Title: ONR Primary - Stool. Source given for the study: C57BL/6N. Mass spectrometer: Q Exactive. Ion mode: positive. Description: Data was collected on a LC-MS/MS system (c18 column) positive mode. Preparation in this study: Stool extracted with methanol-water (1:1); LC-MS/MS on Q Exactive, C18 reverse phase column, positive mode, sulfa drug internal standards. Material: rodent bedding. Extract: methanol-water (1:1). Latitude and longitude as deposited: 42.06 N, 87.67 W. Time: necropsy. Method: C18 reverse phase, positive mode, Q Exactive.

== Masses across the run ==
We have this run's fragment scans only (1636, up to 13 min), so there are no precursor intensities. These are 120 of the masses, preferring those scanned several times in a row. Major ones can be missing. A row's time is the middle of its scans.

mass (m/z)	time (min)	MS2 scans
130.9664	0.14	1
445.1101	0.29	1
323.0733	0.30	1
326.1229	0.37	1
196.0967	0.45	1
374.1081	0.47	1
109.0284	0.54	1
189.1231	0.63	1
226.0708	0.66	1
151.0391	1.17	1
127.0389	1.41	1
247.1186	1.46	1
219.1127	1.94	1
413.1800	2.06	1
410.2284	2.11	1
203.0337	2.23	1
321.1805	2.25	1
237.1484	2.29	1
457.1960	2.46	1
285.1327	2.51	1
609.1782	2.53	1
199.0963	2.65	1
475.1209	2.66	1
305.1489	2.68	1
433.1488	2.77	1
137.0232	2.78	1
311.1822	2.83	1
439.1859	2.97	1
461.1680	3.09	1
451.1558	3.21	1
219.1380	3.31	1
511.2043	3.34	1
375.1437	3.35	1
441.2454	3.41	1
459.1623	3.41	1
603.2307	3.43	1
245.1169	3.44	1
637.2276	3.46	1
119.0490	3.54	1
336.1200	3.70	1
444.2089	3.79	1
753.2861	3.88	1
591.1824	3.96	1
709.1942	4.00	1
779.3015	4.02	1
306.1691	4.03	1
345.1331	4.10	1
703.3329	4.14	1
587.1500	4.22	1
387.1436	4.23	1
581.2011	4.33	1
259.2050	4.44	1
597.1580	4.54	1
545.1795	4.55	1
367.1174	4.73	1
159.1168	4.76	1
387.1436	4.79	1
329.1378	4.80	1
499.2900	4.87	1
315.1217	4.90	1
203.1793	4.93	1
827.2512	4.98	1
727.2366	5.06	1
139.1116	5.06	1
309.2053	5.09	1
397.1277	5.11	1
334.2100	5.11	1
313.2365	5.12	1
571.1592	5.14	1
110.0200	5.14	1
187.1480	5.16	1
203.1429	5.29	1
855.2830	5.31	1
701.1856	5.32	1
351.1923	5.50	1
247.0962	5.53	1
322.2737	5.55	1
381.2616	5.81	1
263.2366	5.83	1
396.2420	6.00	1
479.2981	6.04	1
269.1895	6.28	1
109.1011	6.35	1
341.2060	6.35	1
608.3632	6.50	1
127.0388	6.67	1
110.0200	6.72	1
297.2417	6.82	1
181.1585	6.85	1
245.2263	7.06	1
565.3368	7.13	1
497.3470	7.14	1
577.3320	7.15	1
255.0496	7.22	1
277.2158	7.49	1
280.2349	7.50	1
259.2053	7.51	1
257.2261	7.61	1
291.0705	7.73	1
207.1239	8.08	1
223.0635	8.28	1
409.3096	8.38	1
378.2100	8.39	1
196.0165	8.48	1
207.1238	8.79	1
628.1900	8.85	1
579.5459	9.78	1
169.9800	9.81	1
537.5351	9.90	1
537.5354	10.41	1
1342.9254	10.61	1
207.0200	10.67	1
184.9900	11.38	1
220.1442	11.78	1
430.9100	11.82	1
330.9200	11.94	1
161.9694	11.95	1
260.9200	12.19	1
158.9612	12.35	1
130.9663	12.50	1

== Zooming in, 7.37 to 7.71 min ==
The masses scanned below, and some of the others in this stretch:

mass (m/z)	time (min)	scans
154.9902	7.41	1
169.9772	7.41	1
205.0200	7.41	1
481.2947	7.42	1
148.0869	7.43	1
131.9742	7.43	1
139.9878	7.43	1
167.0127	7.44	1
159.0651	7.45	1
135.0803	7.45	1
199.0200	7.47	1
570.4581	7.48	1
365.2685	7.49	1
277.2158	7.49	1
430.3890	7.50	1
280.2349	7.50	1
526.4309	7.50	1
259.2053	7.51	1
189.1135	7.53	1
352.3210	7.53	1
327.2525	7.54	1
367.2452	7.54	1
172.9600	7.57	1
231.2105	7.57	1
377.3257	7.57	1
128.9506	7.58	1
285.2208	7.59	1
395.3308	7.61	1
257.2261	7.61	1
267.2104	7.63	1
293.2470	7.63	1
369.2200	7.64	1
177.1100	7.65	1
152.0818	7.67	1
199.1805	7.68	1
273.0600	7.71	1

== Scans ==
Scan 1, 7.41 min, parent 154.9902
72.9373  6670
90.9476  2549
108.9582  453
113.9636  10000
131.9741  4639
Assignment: Likely inorganic or metal-containing ion. Estimated probability 0.80.

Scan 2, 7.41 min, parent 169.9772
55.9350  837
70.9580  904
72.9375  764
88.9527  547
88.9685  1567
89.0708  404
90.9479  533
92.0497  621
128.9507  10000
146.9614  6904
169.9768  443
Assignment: Likely inorganic or metal-containing ion. Estimated probability 0.80.

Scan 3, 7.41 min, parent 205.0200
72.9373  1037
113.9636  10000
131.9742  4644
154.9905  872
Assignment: Likely inorganic or metal-containing ion. Estimated probability 0.80.

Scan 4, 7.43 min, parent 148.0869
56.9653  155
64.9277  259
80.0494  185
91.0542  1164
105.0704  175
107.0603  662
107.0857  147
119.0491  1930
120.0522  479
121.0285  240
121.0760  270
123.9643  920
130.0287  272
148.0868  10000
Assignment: Best ion formula, uncertain: C8H10N3+.

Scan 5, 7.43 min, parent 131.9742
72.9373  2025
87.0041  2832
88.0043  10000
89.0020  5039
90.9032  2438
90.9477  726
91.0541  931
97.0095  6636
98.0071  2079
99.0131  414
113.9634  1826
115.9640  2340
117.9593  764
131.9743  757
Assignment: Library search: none. No formula scored well. Losses from the precursor: H2O to 113.9634.

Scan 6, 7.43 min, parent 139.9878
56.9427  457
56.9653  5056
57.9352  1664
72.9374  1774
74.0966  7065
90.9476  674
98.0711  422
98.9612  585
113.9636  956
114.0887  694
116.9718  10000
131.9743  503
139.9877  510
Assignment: Likely inorganic or metal-containing ion. Estimated probability 0.80.

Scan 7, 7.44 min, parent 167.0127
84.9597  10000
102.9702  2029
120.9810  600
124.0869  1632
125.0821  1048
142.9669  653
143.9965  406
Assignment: Likely inorganic or metal-containing ion. Estimated probability 0.80.

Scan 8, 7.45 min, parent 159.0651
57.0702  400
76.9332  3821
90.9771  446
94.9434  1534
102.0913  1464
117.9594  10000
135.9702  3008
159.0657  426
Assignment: Likely inorganic or metal-containing ion. Estimated probability 0.80.

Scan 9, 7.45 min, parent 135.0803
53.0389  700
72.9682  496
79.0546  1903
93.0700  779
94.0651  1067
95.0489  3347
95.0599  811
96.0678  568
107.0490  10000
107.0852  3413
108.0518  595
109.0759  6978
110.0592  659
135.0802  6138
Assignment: Composition C9H11O+; not identified further. Estimated probability 1.00.
Peaks:
  135.0802: precursor
  107.0852: C8H11+
  107.0490: C7H7O+
  95.0489: C6H7O+
  93.0700: C7H9+
  79.0546: C6H7+
  53.0389: C4H5+

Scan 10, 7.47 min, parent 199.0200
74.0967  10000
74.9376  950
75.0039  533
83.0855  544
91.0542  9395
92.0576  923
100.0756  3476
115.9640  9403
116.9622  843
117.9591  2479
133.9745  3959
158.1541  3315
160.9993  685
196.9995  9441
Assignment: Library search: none. No formula scored well.

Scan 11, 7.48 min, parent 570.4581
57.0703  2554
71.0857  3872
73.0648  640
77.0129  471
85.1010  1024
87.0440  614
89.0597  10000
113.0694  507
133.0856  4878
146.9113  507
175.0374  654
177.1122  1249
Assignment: [M+NH4]+ of C29H60O9; a weak lead is CCCCCCCCCCCCCOCCOCCOCCOCCOCCOCCOCCOCCO or something close to it. Estimated probability 0.54. Class: Organooxygen compounds.
Peaks:
  177.1122: C8H17O4+
  133.0856: C6H13O3+
  89.0597: C4H9O2+
  87.0440: C4H7O2+
  85.1010: C6H13+
  73.0648: C4H9O+
  71.0857: C5H11+
  57.0703: C4H9+

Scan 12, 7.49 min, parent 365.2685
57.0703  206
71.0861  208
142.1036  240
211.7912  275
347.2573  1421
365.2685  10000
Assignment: C22H37O4+; most likely C22H36O4 as [M+H]+. No structure assigned. Estimated probability 0.87.
Peaks:
  365.2685: precursor
  347.2573: C22H35O3+
  71.0861: C5H11+
  57.0703: C4H9+
Possible structures for C22H36O4 [M+H]+ (probability):
  0.38 2,4-dihydroxy-6-pentadecylbenzoic acid, CCCCCCCCCCCCCCCc1cc(O)cc(O)c1C(=O)O
  0.17 [3,5-bis(3-hydroxypentan-3-yl)phenyl] 2,2-dimethylbutanoate, CCC(C)(C)C(=O)Oc1cc(C(O)(CC)CC)cc(C(O)(CC)CC)c1
  0.06 1-(2,3,4-trihydroxyphenyl)hexadecan-1-one, CCCCCCCCCCCCCCCC(=O)c1ccc(O)c(O)c1O
  0.39 other

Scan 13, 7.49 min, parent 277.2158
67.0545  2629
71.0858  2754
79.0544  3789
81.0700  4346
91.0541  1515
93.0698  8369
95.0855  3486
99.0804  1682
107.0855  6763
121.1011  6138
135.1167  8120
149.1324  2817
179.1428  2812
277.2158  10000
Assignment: Composition C18H29O2+; not identified further. Estimated probability 1.00.
Peaks:
  277.2158: precursor
  179.1428: C12H19O+
  149.1324: C11H17+
  135.1167: C10H15+
  121.1011: C9H13+
  107.0855: C8H11+
  99.0804: C6H11O+
  95.0855: C7H11+
  93.0698: C7H9+
  91.0541: C7H7+
  81.0700: C6H9+
  79.0544: C6H7+
  71.0858: C5H11+
  67.0545: C5H7+

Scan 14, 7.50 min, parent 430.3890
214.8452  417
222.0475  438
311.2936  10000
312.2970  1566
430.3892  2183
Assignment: Best ion formula, uncertain: C25H52NO4+. Estimated probability 0.87.
Peaks:
  430.3892: precursor
  311.2936: C20H39O2+
Possible structures for C25H52NO4 [M]+ (probability):
  0.45 bis(2-hydroxyethyl)-methyl-(2-octadecanoyloxyethyl)azanium, CCCCCCCCCCCCCCCCCC(=O)OCC[N+](C)(CCO)CCO
  0.55 other

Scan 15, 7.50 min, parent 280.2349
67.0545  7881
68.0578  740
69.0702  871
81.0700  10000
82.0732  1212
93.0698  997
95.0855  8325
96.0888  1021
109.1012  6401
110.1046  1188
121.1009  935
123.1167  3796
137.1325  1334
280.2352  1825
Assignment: Composition C18H31O2+; not identified further. Estimated probability 0.98. Class: Fatty Acyls. What was isolated is the M+1 isotope of that ion.

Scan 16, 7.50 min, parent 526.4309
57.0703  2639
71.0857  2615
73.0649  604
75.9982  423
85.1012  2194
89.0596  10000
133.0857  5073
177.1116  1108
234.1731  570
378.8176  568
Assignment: [M+NH4]+ of C27H56O8; a weak lead is CCCCCCCCCCCCCOCCOCCOCCOCCOCCOCCOCCO or something close to it. Estimated probability 0.69. Class: Organooxygen compounds.
Peaks:
  85.1012: C6H13+
  73.0649: C4H9O+
  71.0857: C5H11+
  57.0703: C4H9+

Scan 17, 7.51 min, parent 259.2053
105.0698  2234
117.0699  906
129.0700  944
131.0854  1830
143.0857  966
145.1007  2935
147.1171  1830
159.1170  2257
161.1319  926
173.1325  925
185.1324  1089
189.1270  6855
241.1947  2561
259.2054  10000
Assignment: Composition C18H27O+; not identified further. Estimated probability 1.00. Class: Fatty Acyls.
Peaks:
  259.2054: precursor
  241.1947: C18H25+
  189.1270: C13H17O+
  185.1324: C14H17+
  173.1325: C13H17+
  161.1319: C12H17+
  159.1170: C12H15+
  147.1171: C11H15+
  145.1007: C11H13+
  143.0857: C11H11+
  131.0854: C10H11+
  129.0700: C10H9+
  117.0699: C9H9+
  105.0698: C8H9+

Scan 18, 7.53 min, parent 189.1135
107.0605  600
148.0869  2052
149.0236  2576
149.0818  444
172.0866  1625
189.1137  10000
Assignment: Composition C10H13N4+; not identified further. Estimated probability 0.92.
Peaks:
  189.1137: precursor
  172.0866: C10H10N3+
  149.0818: C7H9N4+
  148.0869: C8H10N3+
  107.0605: C6H7N2+

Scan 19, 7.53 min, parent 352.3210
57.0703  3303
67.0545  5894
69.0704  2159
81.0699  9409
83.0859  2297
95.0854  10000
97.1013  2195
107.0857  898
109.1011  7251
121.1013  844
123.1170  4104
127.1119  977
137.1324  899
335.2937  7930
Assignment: C22H42NO2+; most likely C22H38O2 as [M+NH4]+. No structure assigned. Estimated probability 0.92. Class: Fatty Acyls.
Peaks:
  335.2937: C22H39O2+
  137.1324: C10H17+
  127.1119: C8H15O+
  123.1170: C9H15+
  121.1013: C9H13+
  109.1011: C8H13+
  107.0857: C8H11+
  97.1013: C7H13+
  95.0854: C7H11+
  83.0859: C6H11+
  81.0699: C6H9+
  69.0704: C5H9+
  67.0545: C5H7+
  57.0703: C4H9+

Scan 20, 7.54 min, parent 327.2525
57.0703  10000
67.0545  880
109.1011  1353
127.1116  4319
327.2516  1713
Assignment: Best ion formula, uncertain: C19H35O4+.
Peaks:
  327.2516: precursor
  127.1116: C8H15O+
  109.1011: C8H13+
  67.0545: C5H7+
  57.0703: C4H9+

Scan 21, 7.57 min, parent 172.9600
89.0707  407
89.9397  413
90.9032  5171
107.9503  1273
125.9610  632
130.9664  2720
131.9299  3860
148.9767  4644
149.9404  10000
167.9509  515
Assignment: Likely inorganic or metal-containing ion. Estimated probability 0.80.

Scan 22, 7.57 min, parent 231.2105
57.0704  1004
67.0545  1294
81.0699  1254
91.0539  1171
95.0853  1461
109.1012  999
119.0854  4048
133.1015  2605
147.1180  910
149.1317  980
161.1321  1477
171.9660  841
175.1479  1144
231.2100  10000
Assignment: Composition C17H27+; not identified further. Estimated probability 1.00.
Peaks:
  231.2100: precursor
  175.1479: C13H19+
  161.1321: C12H17+
  149.1317: C11H17+
  133.1015: C10H13+
  119.0854: C9H11+
  109.1012: C8H13+
  95.0853: C7H11+
  91.0539: C7H7+
  81.0699: C6H9+
  67.0545: C5H7+
  57.0704: C4H9+
Possible structures (probability):
  0.06 CC=CC=CC#CCC=CCCCCCCC as [M+H]+ (in silico)
  0.04 2,6-ditert-butyl-4-propan-2-ylphenol, CC(C)c1cc(C(C)(C)C)c(O)c(C(C)(C)C)c1 as [M+H-H2O]+
  0.90 other

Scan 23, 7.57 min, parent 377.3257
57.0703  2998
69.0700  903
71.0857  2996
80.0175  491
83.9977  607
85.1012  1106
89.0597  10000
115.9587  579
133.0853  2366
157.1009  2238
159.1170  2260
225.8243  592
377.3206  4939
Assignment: [M+H]+ of C21H44O5; a weak lead is 2-[2-[2-(2-tridecoxyethoxy)ethoxy]ethoxy]ethanol, CCCCCCCCCCCCCOCCOCCOCCOCCO or something close to it. Estimated probability 0.54. Class: Organooxygen compounds.
Peaks:
  159.1170: C12H15+
  85.1012: C6H13+
  71.0857: C5H11+
  69.0700: C5H9+
  57.0703: C4H9+

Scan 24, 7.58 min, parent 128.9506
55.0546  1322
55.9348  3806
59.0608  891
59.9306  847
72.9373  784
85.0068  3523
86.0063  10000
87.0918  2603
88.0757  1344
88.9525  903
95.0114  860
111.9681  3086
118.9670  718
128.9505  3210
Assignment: Likely inorganic or metal-containing ion. A better scan would help confirm this. Estimated probability 0.78.

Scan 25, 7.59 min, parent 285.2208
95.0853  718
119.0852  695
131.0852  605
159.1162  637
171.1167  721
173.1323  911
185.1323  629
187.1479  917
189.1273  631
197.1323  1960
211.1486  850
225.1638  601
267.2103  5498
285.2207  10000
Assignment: Composition C20H29O+; not identified further. Estimated probability 1.00.
Peaks:
  285.2207: precursor
  267.2103: C20H27+
  225.1638: C17H21+
  211.1486: C16H19+
  197.1323: C15H17+
  189.1273: C13H17O+
  187.1479: C14H19+
  185.1323: C14H17+
  173.1323: C13H17+
  171.1167: C13H15+
  159.1162: C12H15+
  131.0852: C10H11+
  119.0852: C9H11+
  95.0853: C7H11+

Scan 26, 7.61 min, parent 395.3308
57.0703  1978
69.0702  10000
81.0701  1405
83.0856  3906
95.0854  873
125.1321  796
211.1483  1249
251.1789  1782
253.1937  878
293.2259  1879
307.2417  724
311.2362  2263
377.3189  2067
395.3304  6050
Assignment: Composition C28H43O+; not identified further. Estimated probability 1.00. Class: Steroids and steroid derivatives.
Peaks:
  395.3304: precursor
  377.3189: C28H41+
  311.2362: C22H31O+
  307.2417: C23H31+
  293.2259: C22H29+
  251.1789: C19H23+
  211.1483: C16H19+
  125.1321: C9H17+
  95.0854: C7H11+
  83.0856: C6H11+
  81.0701: C6H9+
  69.0702: C5H9+
  57.0703: C4H9+

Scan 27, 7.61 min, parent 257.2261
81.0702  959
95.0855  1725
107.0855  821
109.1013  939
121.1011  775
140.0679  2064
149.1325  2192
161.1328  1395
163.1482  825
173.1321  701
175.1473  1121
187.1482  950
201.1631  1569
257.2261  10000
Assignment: Composition C19H29+; not identified further. Estimated probability 1.00.
Peaks:
  257.2261: precursor
  201.1631: C15H21+
  187.1482: C14H19+
  175.1473: C13H19+
  173.1321: C13H17+
  163.1482: C12H19+
  161.1328: C12H17+
  149.1325: C11H17+
  121.1011: C9H13+
  109.1013: C8H13+
  107.0855: C8H11+
  95.0855: C7H11+
  81.0702: C6H9+

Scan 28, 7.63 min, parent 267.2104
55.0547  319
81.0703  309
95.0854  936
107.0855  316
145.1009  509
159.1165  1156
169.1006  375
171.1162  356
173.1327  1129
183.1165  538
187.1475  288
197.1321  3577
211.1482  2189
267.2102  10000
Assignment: Composition C20H27+; not identified further. Estimated probability 1.00.
Peaks:
  267.2102: precursor
  211.1482: C16H19+
  197.1321: C15H17+
  187.1475: C14H19+
  183.1165: C14H15+
  173.1327: C13H17+
  171.1162: C13H15+
  169.1006: C13H13+
  159.1165: C12H15+
  145.1009: C11H13+
  107.0855: C8H11+
  95.0854: C7H11+
  81.0703: C6H9+
  55.0547: C4H7+

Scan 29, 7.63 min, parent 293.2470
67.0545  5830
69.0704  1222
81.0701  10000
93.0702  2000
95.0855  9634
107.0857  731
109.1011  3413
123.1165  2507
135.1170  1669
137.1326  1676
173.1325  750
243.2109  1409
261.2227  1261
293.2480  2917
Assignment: A weak lead: FA 18:3 methyl ester, C19H32O2, [M+H]+. Estimated probability 0.84.
Peaks:
  293.2480: precursor
  243.2109: C18H27+
  137.1326: C10H17+
  135.1170: C10H15+
  123.1165: C9H15+
  109.1011: C8H13+
  107.0857: C8H11+
  95.0855: C7H11+
  93.0702: C7H9+
  81.0701: C6H9+
  69.0704: C5H9+
  67.0545: C5H7+

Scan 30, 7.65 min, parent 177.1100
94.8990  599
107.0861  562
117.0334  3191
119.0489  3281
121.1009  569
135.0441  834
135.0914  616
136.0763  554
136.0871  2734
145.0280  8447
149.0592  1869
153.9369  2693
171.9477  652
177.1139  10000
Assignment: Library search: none. No formula scored well.

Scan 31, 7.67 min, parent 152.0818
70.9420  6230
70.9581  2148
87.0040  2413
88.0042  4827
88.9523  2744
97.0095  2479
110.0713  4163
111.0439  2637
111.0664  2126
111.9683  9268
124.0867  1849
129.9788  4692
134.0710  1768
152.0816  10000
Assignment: Best ion formula, uncertain: C7H10N3O+.

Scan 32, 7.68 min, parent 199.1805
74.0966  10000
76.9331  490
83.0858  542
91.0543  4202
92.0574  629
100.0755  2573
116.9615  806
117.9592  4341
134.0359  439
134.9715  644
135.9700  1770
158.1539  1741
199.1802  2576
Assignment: C11H23N2O+; most likely C11H22N2O as [M+H]+. No structure assigned. Estimated probability 0.95. Class: Organic carbonic acids and derivatives.
Peaks:
  199.1802: precursor
  158.1539: C9H20NO+
  100.0755: C5H10NO+
  91.0543: C7H7+
  83.0858: C6H11+
  74.0966: C4H12N+
Possible structures for C11H22N2O [M+H]+ (probability):
  0.38 3-cyclohexyl-1,1-diethylurea, CCN(CC)C(=O)NC1CCCCC1
  0.62 other

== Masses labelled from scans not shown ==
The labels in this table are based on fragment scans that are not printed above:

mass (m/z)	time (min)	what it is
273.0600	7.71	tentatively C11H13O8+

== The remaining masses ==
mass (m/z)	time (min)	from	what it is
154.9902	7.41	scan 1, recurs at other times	probably an inorganic or metal-containing ion (perhaps background, or a peak's tail)
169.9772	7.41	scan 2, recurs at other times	probably an inorganic or metal-containing ion (perhaps background, or a peak's tail)
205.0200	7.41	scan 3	probably an inorganic or metal-containing ion
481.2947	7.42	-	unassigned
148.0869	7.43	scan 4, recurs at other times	tentatively C8H10N3+ (perhaps background, or a peak's tail)
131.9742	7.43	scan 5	unassigned
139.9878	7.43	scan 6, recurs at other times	probably an inorganic or metal-containing ion (perhaps background, or a peak's tail)
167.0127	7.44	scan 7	probably an inorganic or metal-containing ion
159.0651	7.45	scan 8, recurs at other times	probably an inorganic or metal-containing ion (perhaps background, or a peak's tail)
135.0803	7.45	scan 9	C9H11O+
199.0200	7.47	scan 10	unassigned
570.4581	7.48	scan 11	tentatively CCCCCCCCCCCCCOCCOCCOCCOCCOCCOCCOCCOCCO or an isomer, C29H60O9 [M+NH4]+, usually a lab contaminant
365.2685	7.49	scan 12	probably C22H36O4 [M+H]+
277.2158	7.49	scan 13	C18H29O2+
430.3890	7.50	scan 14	tentatively C25H52NO4+
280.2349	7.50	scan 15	perhaps an isotope peak of C18H31O2+
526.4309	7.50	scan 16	tentatively CCCCCCCCCCCCCOCCOCCOCCOCCOCCOCCOCCO or an isomer, C27H56O8 [M+NH4]+, usually a lab contaminant
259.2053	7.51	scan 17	C18H27O+
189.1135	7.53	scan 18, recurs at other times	C10H13N4+ (perhaps background, or a peak's tail)
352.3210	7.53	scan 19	probably C22H38O2 [M+NH4]+
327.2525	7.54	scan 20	tentatively C19H35O4+
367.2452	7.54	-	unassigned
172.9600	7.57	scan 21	probably an inorganic or metal-containing ion
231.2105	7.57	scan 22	C17H27+
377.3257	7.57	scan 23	tentatively 2-[2-[2-(2-tridecoxyethoxy)ethoxy]ethoxy]ethanol or an isomer, C21H44O5 [M+H]+, usually a lab contaminant
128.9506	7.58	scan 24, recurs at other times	probably an inorganic or metal-containing ion (perhaps background, or a peak's tail)
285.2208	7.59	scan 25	C20H29O+
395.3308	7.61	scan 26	C28H43O+
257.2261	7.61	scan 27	C19H29+
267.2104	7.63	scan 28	C20H27+
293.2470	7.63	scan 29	tentatively FA 18:3 methyl ester, C19H32O2 [M+H]+
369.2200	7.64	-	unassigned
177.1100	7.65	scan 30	unassigned
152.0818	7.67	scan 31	tentatively C7H10N3O+
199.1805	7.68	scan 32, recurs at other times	probably C11H22N2O [M+H]+ (perhaps background, or a peak's tail)